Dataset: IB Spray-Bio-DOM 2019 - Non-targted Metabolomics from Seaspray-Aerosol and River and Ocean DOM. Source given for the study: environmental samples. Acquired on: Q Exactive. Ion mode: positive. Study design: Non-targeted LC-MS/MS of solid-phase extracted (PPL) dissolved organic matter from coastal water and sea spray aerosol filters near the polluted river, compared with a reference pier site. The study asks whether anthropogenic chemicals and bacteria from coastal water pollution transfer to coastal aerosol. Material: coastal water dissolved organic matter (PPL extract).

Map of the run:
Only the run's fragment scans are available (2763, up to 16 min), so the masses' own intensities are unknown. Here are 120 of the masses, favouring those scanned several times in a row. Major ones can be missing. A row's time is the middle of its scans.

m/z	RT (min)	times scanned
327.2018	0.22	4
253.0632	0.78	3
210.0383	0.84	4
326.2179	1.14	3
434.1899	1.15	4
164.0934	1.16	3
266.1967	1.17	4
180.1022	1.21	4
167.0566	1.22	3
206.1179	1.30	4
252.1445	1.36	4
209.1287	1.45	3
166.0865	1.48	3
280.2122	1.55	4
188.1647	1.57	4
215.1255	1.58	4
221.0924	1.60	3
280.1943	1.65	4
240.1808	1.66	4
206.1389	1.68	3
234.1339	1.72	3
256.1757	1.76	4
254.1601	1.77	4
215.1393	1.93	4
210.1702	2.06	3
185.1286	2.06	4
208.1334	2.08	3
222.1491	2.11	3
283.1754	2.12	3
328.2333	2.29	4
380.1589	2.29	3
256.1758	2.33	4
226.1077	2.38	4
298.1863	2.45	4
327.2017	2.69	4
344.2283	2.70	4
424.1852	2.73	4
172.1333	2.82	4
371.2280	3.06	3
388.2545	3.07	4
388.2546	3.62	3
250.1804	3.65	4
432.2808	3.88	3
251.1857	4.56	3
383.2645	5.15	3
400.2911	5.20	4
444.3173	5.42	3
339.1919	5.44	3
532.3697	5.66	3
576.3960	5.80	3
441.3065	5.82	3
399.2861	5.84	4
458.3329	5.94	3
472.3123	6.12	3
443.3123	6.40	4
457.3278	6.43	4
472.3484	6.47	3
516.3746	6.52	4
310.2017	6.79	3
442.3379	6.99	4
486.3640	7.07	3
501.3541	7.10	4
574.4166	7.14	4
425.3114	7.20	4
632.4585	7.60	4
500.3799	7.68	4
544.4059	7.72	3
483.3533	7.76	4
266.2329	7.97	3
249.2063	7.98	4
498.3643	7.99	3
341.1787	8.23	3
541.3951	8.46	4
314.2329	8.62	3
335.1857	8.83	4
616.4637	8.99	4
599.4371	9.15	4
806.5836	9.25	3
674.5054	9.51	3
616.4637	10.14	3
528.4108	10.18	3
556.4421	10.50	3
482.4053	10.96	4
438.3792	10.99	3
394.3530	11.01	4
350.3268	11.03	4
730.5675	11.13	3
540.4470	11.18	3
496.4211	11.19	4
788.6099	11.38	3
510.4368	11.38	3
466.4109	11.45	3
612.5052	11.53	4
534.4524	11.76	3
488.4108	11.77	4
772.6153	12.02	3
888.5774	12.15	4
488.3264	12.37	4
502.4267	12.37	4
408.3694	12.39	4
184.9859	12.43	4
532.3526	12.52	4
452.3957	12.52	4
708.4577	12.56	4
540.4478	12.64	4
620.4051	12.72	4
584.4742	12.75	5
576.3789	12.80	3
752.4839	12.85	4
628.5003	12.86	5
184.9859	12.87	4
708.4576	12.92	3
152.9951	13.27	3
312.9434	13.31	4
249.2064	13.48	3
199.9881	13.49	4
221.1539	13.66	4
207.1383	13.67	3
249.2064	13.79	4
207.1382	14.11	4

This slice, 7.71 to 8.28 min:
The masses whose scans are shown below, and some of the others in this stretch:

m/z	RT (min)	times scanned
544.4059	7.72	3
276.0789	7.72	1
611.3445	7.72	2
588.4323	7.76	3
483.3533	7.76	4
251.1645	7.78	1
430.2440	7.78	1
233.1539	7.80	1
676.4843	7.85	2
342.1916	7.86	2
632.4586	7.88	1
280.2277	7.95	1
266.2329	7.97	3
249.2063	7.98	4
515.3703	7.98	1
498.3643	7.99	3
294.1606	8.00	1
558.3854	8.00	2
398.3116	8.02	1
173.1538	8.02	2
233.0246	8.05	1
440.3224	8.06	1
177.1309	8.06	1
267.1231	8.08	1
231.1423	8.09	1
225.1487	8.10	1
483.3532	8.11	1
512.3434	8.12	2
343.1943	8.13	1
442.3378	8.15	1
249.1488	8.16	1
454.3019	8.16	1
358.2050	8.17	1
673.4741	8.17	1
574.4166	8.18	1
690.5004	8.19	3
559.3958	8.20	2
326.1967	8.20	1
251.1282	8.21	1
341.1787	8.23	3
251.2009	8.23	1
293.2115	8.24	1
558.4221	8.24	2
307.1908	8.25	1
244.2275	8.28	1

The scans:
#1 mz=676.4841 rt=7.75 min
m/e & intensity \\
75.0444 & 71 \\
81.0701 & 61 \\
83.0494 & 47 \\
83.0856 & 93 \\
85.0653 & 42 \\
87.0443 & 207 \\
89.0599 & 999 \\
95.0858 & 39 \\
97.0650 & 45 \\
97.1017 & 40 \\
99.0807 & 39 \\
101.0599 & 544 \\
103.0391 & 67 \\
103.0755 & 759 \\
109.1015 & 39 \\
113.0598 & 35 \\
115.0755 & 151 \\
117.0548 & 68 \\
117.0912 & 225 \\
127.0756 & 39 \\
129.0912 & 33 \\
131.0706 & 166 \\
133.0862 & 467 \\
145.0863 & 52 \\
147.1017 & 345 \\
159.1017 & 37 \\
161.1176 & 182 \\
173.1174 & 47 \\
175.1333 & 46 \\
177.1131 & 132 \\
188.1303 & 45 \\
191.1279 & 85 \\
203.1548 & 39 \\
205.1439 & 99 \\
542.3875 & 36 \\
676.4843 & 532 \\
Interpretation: Likely formula C32H66O13 ([M+NH4]+, ion C32H70NO13+). Estimated probability 0.80.
Peak assignments:
- 75.0444 C3H7O2+
- 81.0701 C6H9+
- 83.0494 C5H7O+
- 83.0856 C6H11+
- 85.0653 C5H9O+
- 87.0443 C4H7O2+
- 89.0599 C4H9O2+
- 97.0650 C6H9O+
- 101.0599 C5H9O2+
- 103.0391 C4H7O3+
- 103.0755 C5H11O2+
- 115.0755 C6H11O2+
- 117.0548 C5H9O3+
- 117.0912 C6H13O2+
- 131.0706 C6H11O3+
- 145.0863 C7H13O3+
- 147.1017 C7H15O3+
- 161.1176 C8H17O3+
- 173.1174 C9H17O3+
- 175.1333 C9H19O3+
- 177.1131 C8H17O4+
- 191.1279 C9H19O4+
- 205.1439 C10H21O4+
- 676.4843 precursor

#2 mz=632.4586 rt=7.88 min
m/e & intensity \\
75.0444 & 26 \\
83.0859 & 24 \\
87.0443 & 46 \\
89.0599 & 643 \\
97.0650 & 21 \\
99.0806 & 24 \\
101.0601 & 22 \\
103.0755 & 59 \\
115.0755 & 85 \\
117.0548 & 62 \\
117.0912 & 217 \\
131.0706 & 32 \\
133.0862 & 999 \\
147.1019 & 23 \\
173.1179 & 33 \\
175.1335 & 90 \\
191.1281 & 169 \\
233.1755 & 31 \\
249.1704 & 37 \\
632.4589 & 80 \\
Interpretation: Likely formula C30H62O12 ([M+NH4]+, ion C30H66NO12+). Estimated probability 0.88. Likely class: Organooxygen compounds.
Peak assignments:
- 87.0443 C4H7O2+
- 89.0599 C4H9O2+
- 103.0755 C5H11O2+
- 115.0755 C6H11O2+
- 117.0548 C5H9O3+
- 117.0912 C6H13O2+
- 175.1335 C9H19O3+
- 191.1281 C9H19O4+
- 632.4589 precursor
Ranked candidates for C30H62O12 [M+NH4]+:
- CC(CO)OCC(C)OCC(C)OCC(C)OCC(C)OCC(C)OCC(C)OCC(C)OCCOCCOCCO (in silico) (0.10)
- other (0.90)

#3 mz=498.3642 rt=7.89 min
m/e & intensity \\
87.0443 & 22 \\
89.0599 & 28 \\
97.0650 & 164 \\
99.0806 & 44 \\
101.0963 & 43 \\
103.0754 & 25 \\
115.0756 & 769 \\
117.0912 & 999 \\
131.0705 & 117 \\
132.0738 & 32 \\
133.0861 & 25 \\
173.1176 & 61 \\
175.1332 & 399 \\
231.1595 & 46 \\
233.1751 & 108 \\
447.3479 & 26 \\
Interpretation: Likely formula C24H48O9 ([M+NH4]+, ion C24H52NO9+). Estimated probability 0.76.
Peak assignments:
- 97.0650 C6H9O+
- 99.0806 C6H11O+
- 101.0963 C6H13O+
- 115.0756 C6H11O2+
- 117.0912 C6H13O2+
- 131.0705 C6H11O3+
- 173.1176 C9H17O3+
- 175.1332 C9H19O3+
- 231.1595 C12H23O4+
- 233.1751 C12H25O4+

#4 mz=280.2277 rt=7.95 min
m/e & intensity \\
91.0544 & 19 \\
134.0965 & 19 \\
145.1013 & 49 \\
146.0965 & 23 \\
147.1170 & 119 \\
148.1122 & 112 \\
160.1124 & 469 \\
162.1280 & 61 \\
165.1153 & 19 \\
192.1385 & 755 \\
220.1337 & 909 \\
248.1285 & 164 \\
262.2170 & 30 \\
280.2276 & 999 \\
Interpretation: Low-mass fragments fit 162.1280 C11H16N+, 148.1122 C10H14N+, 147.1170 C11H15+. No confident formula. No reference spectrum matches.

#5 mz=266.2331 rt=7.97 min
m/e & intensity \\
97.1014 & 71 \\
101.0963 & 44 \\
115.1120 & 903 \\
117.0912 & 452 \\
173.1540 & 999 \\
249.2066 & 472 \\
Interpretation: [M+NH4]+ of C13H28O4, probably Tri(propylene glycol) butyl ether, CCCCOCC(C)OCC(C)OCC(C)O. Estimated probability 0.71. Likely class: Organooxygen compounds.
Peak assignments:
- 97.1014 C7H13+
- 101.0963 C6H13O+
- 115.1120 C7H15O+ from *C(C)COCCCC
- 117.0912 C6H13O2+ from *CC(C)OCC(C)O
- 173.1540 C10H21O2+ from *C(C)COC(C)COCCCC
- 249.2066 C13H29O4+ (loss of NH3)
Ranked candidates for C13H28O4 [M+NH4]+:
- Tri(propylene glycol) butyl ether, CCCCOCC(C)OCC(C)OCC(C)O (0.71)
- 3-[3-(3-butoxypropoxy)propoxy]propan-1-ol, CCCCOCCCOCCCOCCCO (0.08)
- other (0.21)

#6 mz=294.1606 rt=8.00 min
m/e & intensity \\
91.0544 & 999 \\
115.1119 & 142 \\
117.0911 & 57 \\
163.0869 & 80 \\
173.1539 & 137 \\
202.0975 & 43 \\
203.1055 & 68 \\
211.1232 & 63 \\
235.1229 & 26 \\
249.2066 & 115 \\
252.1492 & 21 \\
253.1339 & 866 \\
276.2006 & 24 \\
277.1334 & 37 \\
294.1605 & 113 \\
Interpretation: Composition C18H20N3O+; not identified further. Estimated probability 1.00.
Peak assignments:
- 91.0544 C7H7+
- 163.0869 C9H11N2O+
- 202.0975 C11H12N3O+ (loss of C7H8)
- 211.1232 C14H15N2+ (loss of C4H5NO)
- 253.1339 C16H17N2O+ (loss of C2H3N)
- 294.1605 precursor

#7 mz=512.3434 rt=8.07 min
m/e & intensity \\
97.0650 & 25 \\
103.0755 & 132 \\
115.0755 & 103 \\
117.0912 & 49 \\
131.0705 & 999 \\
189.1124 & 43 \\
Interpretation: Tentative composition C24H50NO10+. Estimated probability 0.59.
Peak assignments:
- 103.0755 C5H11O2+
- 115.0755 C6H11O2+
- 117.0912 C6H13O2+
- 131.0705 C6H11O3+
- 189.1124 C9H17O4+

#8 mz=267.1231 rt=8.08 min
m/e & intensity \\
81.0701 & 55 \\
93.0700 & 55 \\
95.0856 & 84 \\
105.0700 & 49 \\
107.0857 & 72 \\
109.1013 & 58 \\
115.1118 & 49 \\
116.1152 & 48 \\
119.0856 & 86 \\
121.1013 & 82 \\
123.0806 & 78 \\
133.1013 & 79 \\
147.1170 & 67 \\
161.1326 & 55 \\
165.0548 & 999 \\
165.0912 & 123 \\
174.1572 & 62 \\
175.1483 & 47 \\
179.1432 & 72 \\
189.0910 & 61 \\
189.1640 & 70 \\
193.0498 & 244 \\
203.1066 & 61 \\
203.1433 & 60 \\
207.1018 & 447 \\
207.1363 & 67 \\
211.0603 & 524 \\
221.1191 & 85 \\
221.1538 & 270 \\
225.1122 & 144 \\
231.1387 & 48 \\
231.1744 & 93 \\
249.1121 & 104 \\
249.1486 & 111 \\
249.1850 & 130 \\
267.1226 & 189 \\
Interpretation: Composition C14H19O5+; not identified further. Estimated probability 1.00.
Peak assignments:
- 81.0701 C6H9+
- 93.0700 C7H9+
- 95.0856 C7H11+
- 105.0700 C8H9+
- 107.0857 C8H11+
- 109.1013 C8H13+
- 115.1118 C7H15O+
- 119.0856 C9H11+
- 121.1013 C9H13+
- 123.0806 C8H11O+
- 147.1170 C11H15+
- 161.1326 C12H17+
- 165.0548 C9H9O3+
- 165.0912 C10H13O2+
- 179.1432 C12H19O+ (loss of C2O4)
- 189.0910 C12H13O2+ (loss of C2H6O3)
- 193.0498 C10H9O4+ (loss of C4H10O)
- 203.1066 C13H15O2+ (loss of CH2O2 + H2O)
- 207.1018 C12H15O3+ (loss of C2H4O2)
- 211.0603 C10H11O5+ (loss of C4H8)
- 225.1122 C12H17O4+ (loss of C2H2O)
- 249.1121 C14H17O4+ (loss of H2O)
- 267.1226 precursor

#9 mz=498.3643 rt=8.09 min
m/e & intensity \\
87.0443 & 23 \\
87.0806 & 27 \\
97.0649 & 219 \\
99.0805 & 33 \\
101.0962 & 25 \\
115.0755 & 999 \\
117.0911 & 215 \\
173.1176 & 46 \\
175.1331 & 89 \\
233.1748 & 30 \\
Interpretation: Likely formula C24H48O9 ([M+NH4]+, ion C24H52NO9+). Estimated probability 0.92.
Peak assignments:
- 97.0649 C6H9O+
- 115.0755 C6H11O2+
- 117.0911 C6H13O2+
- 173.1176 C9H17O3+
- 175.1331 C9H19O3+

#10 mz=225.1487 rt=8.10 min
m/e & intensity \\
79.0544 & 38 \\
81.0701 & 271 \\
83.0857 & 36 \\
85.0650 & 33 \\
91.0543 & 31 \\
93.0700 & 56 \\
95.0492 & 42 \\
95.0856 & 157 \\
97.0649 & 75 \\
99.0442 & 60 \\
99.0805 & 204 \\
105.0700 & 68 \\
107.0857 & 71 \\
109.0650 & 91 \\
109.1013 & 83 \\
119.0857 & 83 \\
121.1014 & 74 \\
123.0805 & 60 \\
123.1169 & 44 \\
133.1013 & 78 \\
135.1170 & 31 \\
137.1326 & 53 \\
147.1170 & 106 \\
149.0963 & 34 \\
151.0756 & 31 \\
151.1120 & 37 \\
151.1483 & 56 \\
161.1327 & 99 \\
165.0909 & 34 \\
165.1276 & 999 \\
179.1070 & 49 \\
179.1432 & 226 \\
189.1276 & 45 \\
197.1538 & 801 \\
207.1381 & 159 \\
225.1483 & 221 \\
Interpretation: Composition C13H21O3+; not identified further. Estimated probability 1.00.
Peak assignments:
- 81.0701 C6H9+
- 93.0700 C7H9+
- 95.0492 C6H7O+
- 95.0856 C7H11+
- 97.0649 C6H9O+
- 99.0442 C5H7O2+
- 99.0805 C6H11O+
- 105.0700 C8H9+
- 107.0857 C8H11+
- 109.0650 C7H9O+
- 109.1013 C8H13+
- 119.0857 C9H11+
- 121.1014 C9H13+
- 123.0805 C8H11O+
- 123.1169 C9H15+
- 137.1326 C10H17+ (loss of C3H4O3)
- 147.1170 C11H15+ (loss of C2H6O3)
- 151.1483 C11H19+ (loss of C2H2O3)
- 161.1327 C12H17+ (loss of CH2O2 + H2O)
- 165.1276 C11H17O+ (loss of C2H4O2)
- 179.1070 C11H15O2+ (loss of C2H6O)
- 179.1432 C12H19O+ (loss of CH2O2)
- 189.1276 C13H17O+ (loss of 2 H2O)
- 197.1538 C12H21O2+ (loss of CO)
- 207.1381 C13H19O2+ (loss of H2O)
- 225.1483 precursor

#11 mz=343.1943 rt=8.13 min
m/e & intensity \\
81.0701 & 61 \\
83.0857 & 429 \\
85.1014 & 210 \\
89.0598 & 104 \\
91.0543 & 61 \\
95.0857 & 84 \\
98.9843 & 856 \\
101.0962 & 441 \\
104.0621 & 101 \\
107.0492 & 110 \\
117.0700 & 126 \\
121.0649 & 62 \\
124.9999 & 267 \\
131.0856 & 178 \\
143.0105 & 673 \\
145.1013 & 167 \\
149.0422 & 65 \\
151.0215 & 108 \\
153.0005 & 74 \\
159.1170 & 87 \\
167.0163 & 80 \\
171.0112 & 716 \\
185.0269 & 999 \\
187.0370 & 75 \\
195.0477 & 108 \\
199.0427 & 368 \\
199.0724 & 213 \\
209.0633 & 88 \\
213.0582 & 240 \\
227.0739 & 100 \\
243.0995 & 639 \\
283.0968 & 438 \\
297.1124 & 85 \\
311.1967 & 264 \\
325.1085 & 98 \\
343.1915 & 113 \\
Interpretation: Likely formula C18H30O4S ([M+H]+, ion C18H31O4S+). This scan alone may not settle the call. Estimated probability 0.89.
Peak assignments:
- 81.0701 C6H9+
- 83.0857 C6H11+
- 85.1014 C6H13+
- 91.0543 C7H7+
- 95.0857 C7H11+
- 101.0962 C6H13O+
- 104.0621 C8H8+•
- 107.0492 C7H7O+
- 117.0700 C9H9+
- 121.0649 C8H9O+
- 131.0856 C10H11+
- 145.1013 C11H13+
- 149.0422 C9H9S+
- 151.0215 C8H7OS+
- 153.0005 C7H5O2S+
- 159.1170 C12H15+
- 167.0163 C8H7O2S+
- 171.0112 C7H7O3S+
- 185.0269 C8H9O3S+
- 199.0427 C9H11O3S+
- 213.0582 C10H13O3S+
- 227.0739 C11H15O3S+
- 343.1915 precursor
Ranked candidates for C18H30O4S [M+H]+:
- O=S(=O)(O)c1ccc(CCCCCCCCCCCCO)cc1 (in silico) (0.10)
- other (0.90)

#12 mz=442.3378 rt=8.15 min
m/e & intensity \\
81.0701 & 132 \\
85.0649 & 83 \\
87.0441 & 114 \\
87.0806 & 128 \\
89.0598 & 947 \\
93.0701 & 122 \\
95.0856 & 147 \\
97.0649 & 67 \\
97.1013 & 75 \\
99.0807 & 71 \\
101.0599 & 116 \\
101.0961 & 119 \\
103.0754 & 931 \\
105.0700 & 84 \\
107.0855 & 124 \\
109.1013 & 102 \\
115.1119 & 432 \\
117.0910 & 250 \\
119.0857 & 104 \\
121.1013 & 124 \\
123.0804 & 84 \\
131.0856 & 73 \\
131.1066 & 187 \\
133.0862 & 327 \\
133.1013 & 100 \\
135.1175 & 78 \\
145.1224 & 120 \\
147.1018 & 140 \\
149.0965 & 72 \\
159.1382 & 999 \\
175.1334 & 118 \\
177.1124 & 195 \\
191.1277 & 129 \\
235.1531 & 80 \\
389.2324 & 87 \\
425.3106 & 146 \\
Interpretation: Likely formula C21H44O8 ([M+NH4]+, ion C21H48NO8+). Estimated probability 0.94. Likely class: Organooxygen compounds.
Peak assignments:
- 81.0701 C6H9+
- 85.0649 C5H9O+
- 87.0441 C4H7O2+
- 87.0806 C5H11O+
- 89.0598 C4H9O2+
- 93.0701 C7H9+
- 95.0856 C7H11+
- 97.0649 C6H9O+
- 97.1013 C7H13+
- 99.0807 C6H11O+
- 101.0599 C5H9O2+
- 101.0961 C6H13O+
- 103.0754 C5H11O2+
- 105.0700 C8H9+
- 107.0855 C8H11+
- 109.1013 C8H13+
- 115.1119 C7H15O+
- 117.0910 C6H13O2+
- 119.0857 C9H11+
- 121.1013 C9H13+
- 123.0804 C8H11O+
- 131.0856 C10H11+
- 131.1066 C7H15O2+
- 135.1175 C10H15+
- 145.1224 C8H17O2+
- 147.1018 C7H15O3+
- 149.0965 C10H13O+
- 159.1382 C9H19O2+
- 175.1334 C9H19O3+
- 177.1124 C8H17O4+
- 191.1277 C9H19O4+
- 425.3106 C21H45O8+ (loss of NH3)

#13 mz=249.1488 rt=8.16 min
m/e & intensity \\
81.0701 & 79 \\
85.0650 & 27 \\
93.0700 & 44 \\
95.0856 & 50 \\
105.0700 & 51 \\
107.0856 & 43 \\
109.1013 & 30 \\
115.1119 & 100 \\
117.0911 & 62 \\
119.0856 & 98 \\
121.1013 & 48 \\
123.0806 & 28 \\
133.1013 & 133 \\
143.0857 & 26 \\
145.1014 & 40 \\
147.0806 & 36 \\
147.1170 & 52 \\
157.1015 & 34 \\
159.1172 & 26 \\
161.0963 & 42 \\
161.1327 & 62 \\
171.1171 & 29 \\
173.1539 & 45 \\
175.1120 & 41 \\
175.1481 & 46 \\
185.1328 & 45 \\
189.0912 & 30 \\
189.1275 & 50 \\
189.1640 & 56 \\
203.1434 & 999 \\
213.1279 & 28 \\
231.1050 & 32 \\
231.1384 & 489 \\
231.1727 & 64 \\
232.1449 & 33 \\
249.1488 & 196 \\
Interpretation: Likely formula C15H20O3 ([M+H]+, ion C15H21O3+). Estimated probability 0.74.
Peak assignments:
- 81.0701 C6H9+
- 93.0700 C7H9+
- 95.0856 C7H11+
- 105.0700 C8H9+
- 107.0856 C8H11+
- 115.1119 C7H15O+
- 117.0911 C6H13O2+
- 119.0856 C9H11+
- 121.1013 C9H13+
- 147.1170 C11H15+
- 161.0963 C11H13O+ (loss of C4H8O2)
- 161.1327 C12H17+ (loss of C3H4O3)
- 175.1120 C12H15O+ (loss of C3H6O2)
- 175.1481 C13H19+ (loss of C2H2O3)
- 185.1328 C14H17+ (loss of CH2O2 + H2O)
- 189.1275 C13H17O+ (loss of C2H4O2)
- 203.1434 C14H19O+ (loss of CH2O2)
- 231.1384 C15H19O2+ (loss of H2O)
- 249.1488 precursor

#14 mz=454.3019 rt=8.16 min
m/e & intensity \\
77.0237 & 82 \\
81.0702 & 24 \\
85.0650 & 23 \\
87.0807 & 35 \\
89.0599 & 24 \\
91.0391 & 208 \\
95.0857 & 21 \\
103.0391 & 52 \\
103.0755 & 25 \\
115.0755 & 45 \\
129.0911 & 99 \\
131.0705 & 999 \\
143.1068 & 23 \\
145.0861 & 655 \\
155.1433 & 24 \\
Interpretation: Likely formula C21H40O9 ([M+NH4]+, ion C21H44NO9+). Estimated probability 0.94.
Peak assignments:
- 77.0237 C2H5O3+
- 91.0391 C3H7O3+
- 103.0391 C4H7O3+
- 115.0755 C6H11O2+
- 129.0911 C7H13O2+
- 131.0705 C6H11O3+
- 145.0861 C7H13O3+

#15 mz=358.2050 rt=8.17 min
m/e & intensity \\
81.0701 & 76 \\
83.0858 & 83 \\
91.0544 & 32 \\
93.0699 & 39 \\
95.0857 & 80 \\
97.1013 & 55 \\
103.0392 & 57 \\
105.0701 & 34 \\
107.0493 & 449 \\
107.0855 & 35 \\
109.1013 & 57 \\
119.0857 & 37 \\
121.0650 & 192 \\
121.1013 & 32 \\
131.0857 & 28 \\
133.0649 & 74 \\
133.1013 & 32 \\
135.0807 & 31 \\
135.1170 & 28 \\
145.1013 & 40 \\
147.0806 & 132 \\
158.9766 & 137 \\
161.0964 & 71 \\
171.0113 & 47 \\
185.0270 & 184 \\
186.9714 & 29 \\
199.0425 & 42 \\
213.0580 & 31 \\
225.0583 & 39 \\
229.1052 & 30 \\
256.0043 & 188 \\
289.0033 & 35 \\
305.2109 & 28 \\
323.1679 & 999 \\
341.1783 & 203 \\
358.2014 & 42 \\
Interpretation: Composition C18H32NO4S+; not identified further. Estimated probability 0.99.
Peak assignments:
- 81.0701 C6H9+
- 83.0858 C6H11+
- 95.0857 C7H11+
- 97.1013 C7H13+
- 103.0392 C4H7O3+
- 107.0493 C7H7O+
- 109.1013 C8H13+
- 121.0650 C8H9O+
- 133.0649 C9H9O+
- 147.0806 C10H11O+
- 161.0964 C11H13O+
- 171.0113 C7H7O3S+
- 185.0270 C8H9O3S+
- 199.0425 C9H11O3S+
- 323.1679 C18H27O3S+ (loss of H2O + NH3)
- 341.1783 C18H29O4S+ (loss of NH3)
- 358.2014 precursor

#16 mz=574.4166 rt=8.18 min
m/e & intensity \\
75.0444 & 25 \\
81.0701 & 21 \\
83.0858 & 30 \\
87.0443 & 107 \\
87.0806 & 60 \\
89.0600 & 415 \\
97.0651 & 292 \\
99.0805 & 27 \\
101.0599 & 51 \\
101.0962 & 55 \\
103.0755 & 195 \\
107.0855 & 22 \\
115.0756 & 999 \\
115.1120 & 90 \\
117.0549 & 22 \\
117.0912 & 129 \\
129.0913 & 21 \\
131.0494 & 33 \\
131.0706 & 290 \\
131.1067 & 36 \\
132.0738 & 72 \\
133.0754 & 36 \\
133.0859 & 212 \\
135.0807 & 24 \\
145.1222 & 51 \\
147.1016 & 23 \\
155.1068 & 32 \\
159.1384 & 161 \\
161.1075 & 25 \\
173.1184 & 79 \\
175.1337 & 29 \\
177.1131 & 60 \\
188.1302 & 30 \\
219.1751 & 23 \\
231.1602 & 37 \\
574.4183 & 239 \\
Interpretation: Likely formula C27H56O11 ([M+NH4]+, ion C27H60NO11+). Estimated probability 0.91. Likely class: Organooxygen compounds.
Peak assignments:
- 87.0443 C4H7O2+
- 87.0806 C5H11O+
- 89.0600 C4H9O2+
- 97.0651 C6H9O+
- 101.0599 C5H9O2+
- 101.0962 C6H13O+
- 103.0755 C5H11O2+
- 115.0756 C6H11O2+
- 115.1120 C7H15O+
- 117.0912 C6H13O2+
- 131.0706 C6H11O3+
- 145.1222 C8H17O2+
- 159.1384 C9H19O2+
- 173.1184 C9H17O3+
- 177.1131 C8H17O4+
- 574.4183 precursor

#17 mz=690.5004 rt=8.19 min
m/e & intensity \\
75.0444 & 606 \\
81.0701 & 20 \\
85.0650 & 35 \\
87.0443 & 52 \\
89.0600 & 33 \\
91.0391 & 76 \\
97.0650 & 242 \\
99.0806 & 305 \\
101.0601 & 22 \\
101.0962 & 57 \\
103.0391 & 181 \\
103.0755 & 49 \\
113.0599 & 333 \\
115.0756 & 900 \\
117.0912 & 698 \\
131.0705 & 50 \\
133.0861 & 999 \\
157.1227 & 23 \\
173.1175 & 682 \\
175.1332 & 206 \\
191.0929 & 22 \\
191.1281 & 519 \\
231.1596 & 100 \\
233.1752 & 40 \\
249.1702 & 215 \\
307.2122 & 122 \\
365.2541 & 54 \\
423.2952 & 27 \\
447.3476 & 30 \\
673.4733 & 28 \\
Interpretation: Likely formula C33H68O13 ([M+NH4]+, ion C33H72NO13+). Estimated probability 0.84.
Peak assignments:
- 75.0444 C3H7O2+
- 87.0443 C4H7O2+
- 91.0391 C3H7O3+
- 97.0650 C6H9O+
- 99.0806 C6H11O+
- 101.0962 C6H13O+
- 103.0391 C4H7O3+
- 103.0755 C5H11O2+
- 113.0599 C6H9O2+
- 115.0756 C6H11O2+
- 117.0912 C6H13O2+
- 131.0705 C6H11O3+
- 173.1175 C9H17O3+
- 175.1332 C9H19O3+
- 191.1281 C9H19O4+
- 231.1596 C12H23O4+
- 249.1702 C12H25O5+
- 307.2122 C15H31O6+
- 365.2541 C18H37O7+

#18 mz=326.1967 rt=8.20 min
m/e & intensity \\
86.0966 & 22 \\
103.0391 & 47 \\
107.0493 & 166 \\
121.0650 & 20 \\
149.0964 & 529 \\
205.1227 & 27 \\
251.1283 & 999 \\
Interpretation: Tentative composition C17H28NO5+. Estimated probability 0.89.
Peak assignments:
- 103.0391 C4H7O3+
- 107.0493 C7H7O+
- 149.0964 C10H13O+
- 251.1283 C14H19O4+ (loss of C3H9NO)

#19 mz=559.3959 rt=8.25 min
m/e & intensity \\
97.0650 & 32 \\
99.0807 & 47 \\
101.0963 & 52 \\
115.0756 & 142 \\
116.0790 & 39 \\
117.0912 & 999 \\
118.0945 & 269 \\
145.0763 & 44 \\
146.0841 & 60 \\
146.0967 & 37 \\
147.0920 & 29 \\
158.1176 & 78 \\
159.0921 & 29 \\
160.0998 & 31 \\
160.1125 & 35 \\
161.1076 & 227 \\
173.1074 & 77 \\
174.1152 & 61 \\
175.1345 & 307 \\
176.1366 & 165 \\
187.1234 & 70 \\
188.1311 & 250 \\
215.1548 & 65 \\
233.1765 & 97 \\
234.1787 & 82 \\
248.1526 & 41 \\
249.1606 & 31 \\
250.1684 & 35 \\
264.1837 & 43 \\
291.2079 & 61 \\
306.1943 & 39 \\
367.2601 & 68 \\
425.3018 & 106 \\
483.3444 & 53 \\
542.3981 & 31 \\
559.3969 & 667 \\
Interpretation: Low-mass fragments fit 173.1074 C11H13N2+, 161.1076 C10H13N2+, 158.1176 C8H16NO2+, 117.0912 C6H13O2+, 115.0756 C6H11O2+, 101.0963 C6H13O+. No confident formula. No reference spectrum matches.

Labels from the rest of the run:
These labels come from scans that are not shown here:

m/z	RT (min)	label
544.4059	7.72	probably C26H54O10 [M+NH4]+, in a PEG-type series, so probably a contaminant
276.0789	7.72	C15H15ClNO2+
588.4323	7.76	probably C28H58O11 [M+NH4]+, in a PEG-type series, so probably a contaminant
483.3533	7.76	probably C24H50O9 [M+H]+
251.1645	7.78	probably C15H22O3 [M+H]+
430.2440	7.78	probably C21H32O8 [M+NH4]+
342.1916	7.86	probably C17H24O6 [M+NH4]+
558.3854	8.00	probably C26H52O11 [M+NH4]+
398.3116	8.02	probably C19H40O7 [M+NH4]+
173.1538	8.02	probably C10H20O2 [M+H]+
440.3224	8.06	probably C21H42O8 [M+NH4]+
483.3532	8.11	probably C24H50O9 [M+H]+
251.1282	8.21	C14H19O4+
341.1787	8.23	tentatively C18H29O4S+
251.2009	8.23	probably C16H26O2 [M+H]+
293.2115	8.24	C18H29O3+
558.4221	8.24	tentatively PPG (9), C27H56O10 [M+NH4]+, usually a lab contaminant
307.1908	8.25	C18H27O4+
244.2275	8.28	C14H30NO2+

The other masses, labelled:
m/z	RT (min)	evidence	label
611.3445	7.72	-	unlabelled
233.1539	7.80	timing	probably [M+H-H2O]+ of the molecule that gives 251.1645 (C15H22O3)
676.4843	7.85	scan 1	probably C32H66O13 [M+NH4]+, in a PEG-type series, so probably a contaminant
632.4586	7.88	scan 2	probably C30H62O12 [M+NH4]+, in a PEG-type series, so probably a contaminant
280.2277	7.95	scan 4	unlabelled
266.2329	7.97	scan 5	likely Tri(propylene glycol) butyl ether, C13H28O4 [M+NH4]+, usually a lab contaminant
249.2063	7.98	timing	probably [M+H]+ of the molecule that gives 266.2329 (likely Tri(propylene glycol) butyl ether), usually a lab contaminant
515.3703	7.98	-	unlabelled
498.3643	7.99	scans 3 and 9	probably C24H48O9 [M+NH4]+
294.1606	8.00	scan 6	C18H20N3O+
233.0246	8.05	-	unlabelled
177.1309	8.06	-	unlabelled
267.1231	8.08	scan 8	C14H19O5+
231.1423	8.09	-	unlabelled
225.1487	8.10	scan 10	C13H21O3+
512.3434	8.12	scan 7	tentatively C24H50NO10+
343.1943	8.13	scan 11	probably C18H30O4S [M+H]+
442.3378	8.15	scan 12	probably C21H44O8 [M+NH4]+
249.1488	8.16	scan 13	probably C15H20O3 [M+H]+
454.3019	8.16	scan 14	probably C21H40O9 [M+NH4]+
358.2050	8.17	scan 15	C18H32NO4S+
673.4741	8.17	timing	probably [M+H]+ of the molecule that gives 690.5004 (C33H68O13)
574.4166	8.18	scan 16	probably C27H56O11 [M+NH4]+
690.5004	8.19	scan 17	probably C33H68O13 [M+NH4]+
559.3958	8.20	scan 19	unlabelled
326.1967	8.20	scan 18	tentatively C17H28NO5+

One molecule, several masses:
- At 7.78 min, 2 masses probably come from one molecule, C15H22O3: 251.1645 [M+H]+ and 233.1539 [M+H-H2O]+.
- At 7.97 min, 2 masses probably come from one molecule, likely Tri(propylene glycol) butyl ether (C13H28O4), usually a lab contaminant: 266.2329 [M+NH4]+ and 249.2063 [M+H]+.
- At 8.19 min, 2 masses probably come from one molecule, C33H68O13: 690.5004 [M+NH4]+ and 673.4741 [M+H]+.